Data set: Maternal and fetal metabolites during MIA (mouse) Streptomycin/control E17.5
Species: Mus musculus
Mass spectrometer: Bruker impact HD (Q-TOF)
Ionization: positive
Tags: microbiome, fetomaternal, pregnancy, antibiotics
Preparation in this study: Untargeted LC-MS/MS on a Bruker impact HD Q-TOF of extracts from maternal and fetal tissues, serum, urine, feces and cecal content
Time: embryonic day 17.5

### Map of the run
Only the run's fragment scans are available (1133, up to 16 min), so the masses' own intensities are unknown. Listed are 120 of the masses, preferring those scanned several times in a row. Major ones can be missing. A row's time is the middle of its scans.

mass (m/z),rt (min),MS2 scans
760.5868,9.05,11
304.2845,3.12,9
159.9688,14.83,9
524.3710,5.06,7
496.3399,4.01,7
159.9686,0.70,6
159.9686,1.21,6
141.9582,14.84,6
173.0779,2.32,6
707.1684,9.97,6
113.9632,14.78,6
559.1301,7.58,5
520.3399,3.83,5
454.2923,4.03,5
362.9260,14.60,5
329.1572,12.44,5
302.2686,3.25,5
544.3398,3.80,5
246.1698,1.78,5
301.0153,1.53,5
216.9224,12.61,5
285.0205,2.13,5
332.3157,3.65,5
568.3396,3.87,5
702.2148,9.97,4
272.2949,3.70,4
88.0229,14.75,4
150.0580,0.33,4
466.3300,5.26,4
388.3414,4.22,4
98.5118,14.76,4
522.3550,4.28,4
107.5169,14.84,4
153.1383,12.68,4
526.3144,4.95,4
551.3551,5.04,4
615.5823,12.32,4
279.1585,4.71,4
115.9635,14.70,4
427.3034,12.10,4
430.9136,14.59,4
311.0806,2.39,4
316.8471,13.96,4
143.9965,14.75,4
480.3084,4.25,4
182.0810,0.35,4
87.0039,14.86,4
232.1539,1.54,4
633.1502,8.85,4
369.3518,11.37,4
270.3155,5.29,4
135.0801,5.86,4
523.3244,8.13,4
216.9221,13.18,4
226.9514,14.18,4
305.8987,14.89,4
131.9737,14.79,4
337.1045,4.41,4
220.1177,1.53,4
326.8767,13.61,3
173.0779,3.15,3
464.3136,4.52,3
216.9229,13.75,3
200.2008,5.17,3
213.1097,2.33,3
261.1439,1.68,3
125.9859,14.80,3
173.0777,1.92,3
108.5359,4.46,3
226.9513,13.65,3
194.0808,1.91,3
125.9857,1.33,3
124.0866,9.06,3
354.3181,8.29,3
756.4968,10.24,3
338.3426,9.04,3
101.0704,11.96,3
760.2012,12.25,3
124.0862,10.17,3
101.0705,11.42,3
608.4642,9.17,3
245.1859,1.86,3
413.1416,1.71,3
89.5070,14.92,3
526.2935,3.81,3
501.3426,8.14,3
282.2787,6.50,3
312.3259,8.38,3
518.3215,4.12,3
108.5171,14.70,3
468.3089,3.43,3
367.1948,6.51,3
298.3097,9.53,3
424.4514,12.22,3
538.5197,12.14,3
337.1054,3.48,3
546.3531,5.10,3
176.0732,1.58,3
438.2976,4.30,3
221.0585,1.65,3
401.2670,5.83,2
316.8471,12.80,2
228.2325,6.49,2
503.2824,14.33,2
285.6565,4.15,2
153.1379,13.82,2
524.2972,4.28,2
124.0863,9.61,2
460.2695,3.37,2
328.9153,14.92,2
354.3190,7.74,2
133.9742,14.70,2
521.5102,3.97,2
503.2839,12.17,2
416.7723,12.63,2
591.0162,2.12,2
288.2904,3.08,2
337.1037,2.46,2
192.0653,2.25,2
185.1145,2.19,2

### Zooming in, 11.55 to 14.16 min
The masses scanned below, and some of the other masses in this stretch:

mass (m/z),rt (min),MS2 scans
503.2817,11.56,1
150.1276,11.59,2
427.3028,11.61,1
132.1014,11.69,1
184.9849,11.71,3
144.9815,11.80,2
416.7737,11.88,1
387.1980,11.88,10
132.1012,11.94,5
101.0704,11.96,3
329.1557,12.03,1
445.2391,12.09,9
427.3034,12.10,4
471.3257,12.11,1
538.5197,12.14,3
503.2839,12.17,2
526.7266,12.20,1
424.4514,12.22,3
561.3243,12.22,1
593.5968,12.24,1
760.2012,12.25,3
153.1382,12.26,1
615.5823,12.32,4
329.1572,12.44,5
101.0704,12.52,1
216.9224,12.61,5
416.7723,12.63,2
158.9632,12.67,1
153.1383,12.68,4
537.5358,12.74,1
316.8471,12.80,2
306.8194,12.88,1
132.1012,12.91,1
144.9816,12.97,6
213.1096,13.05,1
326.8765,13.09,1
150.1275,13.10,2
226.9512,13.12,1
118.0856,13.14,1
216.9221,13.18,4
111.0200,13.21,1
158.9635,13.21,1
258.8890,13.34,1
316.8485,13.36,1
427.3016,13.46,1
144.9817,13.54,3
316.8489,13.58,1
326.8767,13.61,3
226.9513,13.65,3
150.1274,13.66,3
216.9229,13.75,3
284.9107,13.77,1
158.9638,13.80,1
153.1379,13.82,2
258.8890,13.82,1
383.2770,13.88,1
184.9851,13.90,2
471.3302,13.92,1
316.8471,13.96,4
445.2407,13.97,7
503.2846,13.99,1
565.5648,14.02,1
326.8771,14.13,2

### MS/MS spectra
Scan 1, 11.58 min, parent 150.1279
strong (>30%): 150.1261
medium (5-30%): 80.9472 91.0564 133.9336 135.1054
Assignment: Best ion formula, uncertain: C10H16N+.

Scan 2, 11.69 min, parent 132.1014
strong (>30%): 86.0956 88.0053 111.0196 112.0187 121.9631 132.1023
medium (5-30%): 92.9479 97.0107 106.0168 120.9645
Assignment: Ion formula C6H14NO2+; adduct and structure open. Much of the strong signal is not assigned to this ion.

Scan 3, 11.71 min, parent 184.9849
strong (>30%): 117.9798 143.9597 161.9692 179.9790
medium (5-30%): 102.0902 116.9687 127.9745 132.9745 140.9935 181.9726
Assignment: Likely inorganic or metal-containing ion. Estimated probability 0.80.

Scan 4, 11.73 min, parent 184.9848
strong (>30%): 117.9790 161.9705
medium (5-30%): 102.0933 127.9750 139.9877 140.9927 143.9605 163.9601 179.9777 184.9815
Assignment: Likely inorganic or metal-containing ion. Estimated probability 0.80.

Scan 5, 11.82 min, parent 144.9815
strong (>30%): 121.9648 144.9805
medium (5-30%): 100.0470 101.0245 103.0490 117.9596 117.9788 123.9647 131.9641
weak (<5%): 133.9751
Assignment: Likely inorganic or metal-containing ion. Estimated probability 0.80.

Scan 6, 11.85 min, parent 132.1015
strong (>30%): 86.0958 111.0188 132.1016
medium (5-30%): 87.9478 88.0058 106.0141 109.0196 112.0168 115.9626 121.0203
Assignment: Best ion formula, uncertain: C6H14NO2+. A better scan would help confirm this. Much of the strong signal is not assigned to this ion.

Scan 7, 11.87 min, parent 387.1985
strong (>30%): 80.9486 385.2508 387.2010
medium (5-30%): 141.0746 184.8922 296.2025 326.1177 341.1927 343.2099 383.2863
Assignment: Neutral losses: CH2O2 to 341.1927. No formula scored well. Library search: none.

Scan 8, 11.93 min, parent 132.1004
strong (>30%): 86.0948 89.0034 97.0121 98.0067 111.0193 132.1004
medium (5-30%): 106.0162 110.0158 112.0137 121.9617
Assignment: Neutral losses: CH2O2 to 86.0948. No formula scored well. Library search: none.

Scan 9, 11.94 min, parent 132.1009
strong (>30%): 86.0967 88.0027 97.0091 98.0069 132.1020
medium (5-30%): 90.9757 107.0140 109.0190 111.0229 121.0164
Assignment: Best ion formula, uncertain: C6H14NO2+. A better scan would help confirm this. Much of the strong signal is not assigned to this ion.

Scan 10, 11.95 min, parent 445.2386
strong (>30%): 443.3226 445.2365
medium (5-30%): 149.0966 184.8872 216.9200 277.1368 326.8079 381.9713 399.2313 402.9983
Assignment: Neutral losses: CH2O2 to 399.2313. No formula scored well. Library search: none.

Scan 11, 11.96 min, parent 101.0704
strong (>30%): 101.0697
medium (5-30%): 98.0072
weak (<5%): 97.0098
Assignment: Best ion formula, uncertain: C4H9N2O+. A better scan would help confirm this.

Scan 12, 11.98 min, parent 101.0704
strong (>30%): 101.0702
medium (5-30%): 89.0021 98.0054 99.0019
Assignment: Best ion formula, uncertain: C4H9N2O+. A better scan would help confirm this.

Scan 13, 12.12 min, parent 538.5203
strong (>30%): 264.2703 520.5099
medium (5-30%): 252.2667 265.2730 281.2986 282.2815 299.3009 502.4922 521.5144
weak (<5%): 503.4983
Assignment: Ion formula C34H68NO3+; adduct and structure open. A better scan would help confirm this.

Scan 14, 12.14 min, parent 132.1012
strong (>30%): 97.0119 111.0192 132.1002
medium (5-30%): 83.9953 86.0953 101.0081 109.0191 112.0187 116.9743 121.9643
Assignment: Best ion formula, uncertain: C6H14NO2+. A better scan would help confirm this. Much of the strong signal is not assigned to this ion.

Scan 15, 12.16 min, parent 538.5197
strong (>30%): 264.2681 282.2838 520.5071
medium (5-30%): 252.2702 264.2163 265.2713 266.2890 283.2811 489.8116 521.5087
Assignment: Tentatively the lipid Cer 34:1;O2 (C34H67NO3, [M+H]+). A better scan would help confirm this. Estimated probability 0.62.
Peaks:
m/z 520.5071 C34H66NO2+
m/z 264.2681 C18H34N+

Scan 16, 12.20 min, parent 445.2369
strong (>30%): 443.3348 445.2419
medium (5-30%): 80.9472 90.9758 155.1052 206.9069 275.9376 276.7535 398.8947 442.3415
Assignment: No formula scored well. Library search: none.

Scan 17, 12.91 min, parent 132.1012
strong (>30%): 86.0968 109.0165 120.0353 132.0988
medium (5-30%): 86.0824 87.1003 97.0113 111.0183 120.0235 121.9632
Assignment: Best ion formula, uncertain: C6H14NO2+. A better scan would help confirm this. Much of the strong signal is not assigned to this ion.

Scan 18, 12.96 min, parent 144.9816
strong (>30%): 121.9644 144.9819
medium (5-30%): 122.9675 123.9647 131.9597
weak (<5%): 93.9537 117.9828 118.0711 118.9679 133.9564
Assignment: Likely inorganic or metal-containing ion. Estimated probability 0.80.

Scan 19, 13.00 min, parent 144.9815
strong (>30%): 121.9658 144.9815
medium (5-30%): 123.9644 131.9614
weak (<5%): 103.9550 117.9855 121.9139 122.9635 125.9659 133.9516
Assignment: Likely inorganic or metal-containing ion. Estimated probability 0.80.

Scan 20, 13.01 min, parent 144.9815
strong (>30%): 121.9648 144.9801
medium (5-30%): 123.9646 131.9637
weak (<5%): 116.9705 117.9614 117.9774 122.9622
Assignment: Likely inorganic or metal-containing ion. Estimated probability 0.80.

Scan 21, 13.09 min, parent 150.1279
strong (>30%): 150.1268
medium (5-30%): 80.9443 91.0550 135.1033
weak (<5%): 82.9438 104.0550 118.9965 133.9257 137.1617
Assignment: Best ion formula, uncertain: C10H16N+.

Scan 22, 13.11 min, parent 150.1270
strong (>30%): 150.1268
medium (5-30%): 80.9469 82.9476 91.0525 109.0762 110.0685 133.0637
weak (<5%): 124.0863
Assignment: Best ion formula, uncertain: C10H16N+. A better scan would help confirm this.

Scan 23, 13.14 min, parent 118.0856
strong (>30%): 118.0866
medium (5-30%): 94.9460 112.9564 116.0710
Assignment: Best ion formula, uncertain: C5H12NO2+. A better scan would help confirm this.

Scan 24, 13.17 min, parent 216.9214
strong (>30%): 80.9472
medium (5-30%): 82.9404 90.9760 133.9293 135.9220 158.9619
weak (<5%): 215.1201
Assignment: Probably not a sample metabolite as such: salt cluster ion, C2O2ClF3Na3+. Estimated probability 0.97.

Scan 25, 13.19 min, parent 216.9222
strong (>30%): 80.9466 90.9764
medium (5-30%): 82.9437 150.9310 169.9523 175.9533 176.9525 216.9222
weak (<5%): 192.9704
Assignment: Probably not a sample metabolite as such: salt cluster ion, C2O2ClF3Na3+. Estimated probability 0.97.

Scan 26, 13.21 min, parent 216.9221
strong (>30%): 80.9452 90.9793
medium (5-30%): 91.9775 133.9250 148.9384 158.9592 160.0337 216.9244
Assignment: Probably not a sample metabolite as such: salt cluster ion, C2H2O4ClNa4+. Estimated probability 0.97.

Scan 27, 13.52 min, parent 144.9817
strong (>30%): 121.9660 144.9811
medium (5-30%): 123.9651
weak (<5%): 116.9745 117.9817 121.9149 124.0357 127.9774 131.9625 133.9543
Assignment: Likely inorganic or metal-containing ion. Estimated probability 0.80.

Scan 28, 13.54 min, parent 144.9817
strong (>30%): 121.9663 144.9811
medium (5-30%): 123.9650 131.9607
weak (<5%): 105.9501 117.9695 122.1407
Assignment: Likely inorganic or metal-containing ion. Estimated probability 0.80.

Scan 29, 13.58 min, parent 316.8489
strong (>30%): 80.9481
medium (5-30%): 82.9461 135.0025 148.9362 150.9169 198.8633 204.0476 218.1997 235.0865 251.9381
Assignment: Likely inorganic or metal-containing ion. A better scan would help confirm this. Estimated probability 0.54.

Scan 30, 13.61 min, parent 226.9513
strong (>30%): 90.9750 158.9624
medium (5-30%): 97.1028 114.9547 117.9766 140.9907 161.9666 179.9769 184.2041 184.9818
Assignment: Likely salt cluster ion. Estimated probability 0.80.

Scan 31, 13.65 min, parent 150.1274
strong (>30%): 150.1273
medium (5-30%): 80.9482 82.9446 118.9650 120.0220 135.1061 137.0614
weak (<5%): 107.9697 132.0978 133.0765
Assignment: Ion formula C10H16N+; adduct and structure open. A better scan would help confirm this.

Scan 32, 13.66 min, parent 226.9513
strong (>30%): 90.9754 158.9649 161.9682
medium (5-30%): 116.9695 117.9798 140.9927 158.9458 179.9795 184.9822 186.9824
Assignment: Likely salt cluster ion. Estimated probability 0.80.

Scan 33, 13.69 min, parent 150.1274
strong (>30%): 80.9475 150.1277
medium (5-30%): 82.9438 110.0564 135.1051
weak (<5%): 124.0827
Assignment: Ion formula C10H16N+; adduct and structure open.

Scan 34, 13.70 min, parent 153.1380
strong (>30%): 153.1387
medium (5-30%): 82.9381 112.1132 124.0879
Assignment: Best ion formula, uncertain: C9H17N2+. A better scan would help confirm this.

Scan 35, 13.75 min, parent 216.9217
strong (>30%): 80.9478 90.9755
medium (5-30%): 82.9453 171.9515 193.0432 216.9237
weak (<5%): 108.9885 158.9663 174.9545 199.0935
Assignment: Probably not a sample metabolite as such: salt cluster ion, C2O2ClF3Na3+. Estimated probability 0.97.

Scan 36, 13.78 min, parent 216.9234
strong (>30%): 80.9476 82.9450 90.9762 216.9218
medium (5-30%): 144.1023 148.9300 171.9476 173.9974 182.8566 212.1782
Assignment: Likely inorganic or metal-containing ion. Estimated probability 0.80.

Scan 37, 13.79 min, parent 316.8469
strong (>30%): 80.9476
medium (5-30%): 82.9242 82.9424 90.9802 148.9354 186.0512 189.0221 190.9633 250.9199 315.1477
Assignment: Likely inorganic or metal-containing ion. A better scan would help confirm this. Estimated probability 0.70.

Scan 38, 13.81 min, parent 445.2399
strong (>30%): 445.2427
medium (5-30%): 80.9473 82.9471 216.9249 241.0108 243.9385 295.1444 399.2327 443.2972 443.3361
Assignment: Neutral losses: CH2O2 to 399.2327. No formula scored well. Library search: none.

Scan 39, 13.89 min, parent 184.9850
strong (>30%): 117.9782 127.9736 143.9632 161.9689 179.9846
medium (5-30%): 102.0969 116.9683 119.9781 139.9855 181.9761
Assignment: Likely inorganic or metal-containing ion. Estimated probability 0.80.

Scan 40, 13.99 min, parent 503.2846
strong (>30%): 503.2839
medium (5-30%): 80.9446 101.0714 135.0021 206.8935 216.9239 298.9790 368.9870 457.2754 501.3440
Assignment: Neutral losses: CH2O2 to 457.2754. No formula scored well. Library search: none.

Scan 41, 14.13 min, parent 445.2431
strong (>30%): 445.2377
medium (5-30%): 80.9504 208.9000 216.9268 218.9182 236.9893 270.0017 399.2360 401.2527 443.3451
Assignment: Neutral losses: CO2 to 401.2527, CH2O2 to 399.2360. No formula scored well. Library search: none.

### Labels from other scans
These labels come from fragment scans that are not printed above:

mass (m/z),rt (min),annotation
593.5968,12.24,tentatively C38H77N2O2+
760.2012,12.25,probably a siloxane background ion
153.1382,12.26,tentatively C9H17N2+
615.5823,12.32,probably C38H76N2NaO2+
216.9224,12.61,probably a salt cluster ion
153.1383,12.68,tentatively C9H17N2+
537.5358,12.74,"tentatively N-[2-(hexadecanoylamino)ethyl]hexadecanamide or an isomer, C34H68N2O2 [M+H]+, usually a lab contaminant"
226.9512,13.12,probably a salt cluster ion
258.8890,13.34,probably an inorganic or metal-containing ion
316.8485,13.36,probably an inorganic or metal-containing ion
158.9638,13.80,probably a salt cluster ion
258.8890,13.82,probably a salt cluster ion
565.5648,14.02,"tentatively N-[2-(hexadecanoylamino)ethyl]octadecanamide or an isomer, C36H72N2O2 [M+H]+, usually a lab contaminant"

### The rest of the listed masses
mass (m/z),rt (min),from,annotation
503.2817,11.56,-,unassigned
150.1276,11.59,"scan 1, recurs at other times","tentatively C10H16N+ (perhaps background, or a peak's tail)"
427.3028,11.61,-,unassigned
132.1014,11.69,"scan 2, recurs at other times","probably C6H14NO2+ (the spectrum may be mixed) (perhaps background, or a peak's tail)"
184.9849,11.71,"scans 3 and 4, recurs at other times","probably an inorganic or metal-containing ion (perhaps background, or a peak's tail)"
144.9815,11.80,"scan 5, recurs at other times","probably an inorganic or metal-containing ion (perhaps background, or a peak's tail)"
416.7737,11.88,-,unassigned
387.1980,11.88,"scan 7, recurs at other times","unassigned (perhaps background, or a peak's tail)"
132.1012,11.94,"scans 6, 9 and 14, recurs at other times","tentatively C6H14NO2+ (the spectrum may be mixed) (perhaps background, or a peak's tail)"
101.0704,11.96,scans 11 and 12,tentatively C4H9N2O+
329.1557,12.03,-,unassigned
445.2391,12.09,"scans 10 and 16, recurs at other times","unassigned (perhaps background, or a peak's tail)"
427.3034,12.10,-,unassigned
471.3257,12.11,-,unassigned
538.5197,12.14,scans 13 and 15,"tentatively Cer 34:1;O2, C34H67NO3 [M+H]+"
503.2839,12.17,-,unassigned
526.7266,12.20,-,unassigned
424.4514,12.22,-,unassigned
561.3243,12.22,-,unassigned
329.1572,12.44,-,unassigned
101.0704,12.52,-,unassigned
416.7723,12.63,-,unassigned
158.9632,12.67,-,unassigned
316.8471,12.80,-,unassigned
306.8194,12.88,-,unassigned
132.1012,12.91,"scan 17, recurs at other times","tentatively C6H14NO2+ (the spectrum may be mixed) (perhaps background, or a peak's tail)"
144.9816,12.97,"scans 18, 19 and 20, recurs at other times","probably an inorganic or metal-containing ion (perhaps background, or a peak's tail)"
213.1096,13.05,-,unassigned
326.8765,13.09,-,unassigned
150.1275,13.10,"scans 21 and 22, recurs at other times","tentatively C10H16N+ (perhaps background, or a peak's tail)"
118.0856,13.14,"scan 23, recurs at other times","tentatively C5H12NO2+ (perhaps background, or a peak's tail)"
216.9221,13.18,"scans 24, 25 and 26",probably a salt cluster ion
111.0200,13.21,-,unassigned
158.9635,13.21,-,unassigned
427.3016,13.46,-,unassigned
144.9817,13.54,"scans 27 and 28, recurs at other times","probably an inorganic or metal-containing ion (perhaps background, or a peak's tail)"
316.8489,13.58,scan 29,probably an inorganic or metal-containing ion
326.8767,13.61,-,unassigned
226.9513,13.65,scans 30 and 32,probably a salt cluster ion
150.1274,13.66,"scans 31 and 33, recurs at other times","probably C10H16N+ (perhaps background, or a peak's tail)"
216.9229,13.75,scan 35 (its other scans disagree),probably a salt cluster ion
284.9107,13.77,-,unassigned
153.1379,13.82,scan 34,tentatively C9H17N2+
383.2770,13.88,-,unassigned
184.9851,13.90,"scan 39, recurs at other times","probably an inorganic or metal-containing ion (perhaps background, or a peak's tail)"
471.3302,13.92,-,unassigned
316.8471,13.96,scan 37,probably an inorganic or metal-containing ion
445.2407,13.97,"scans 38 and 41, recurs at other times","unassigned (perhaps background, or a peak's tail)"
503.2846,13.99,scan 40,unassigned
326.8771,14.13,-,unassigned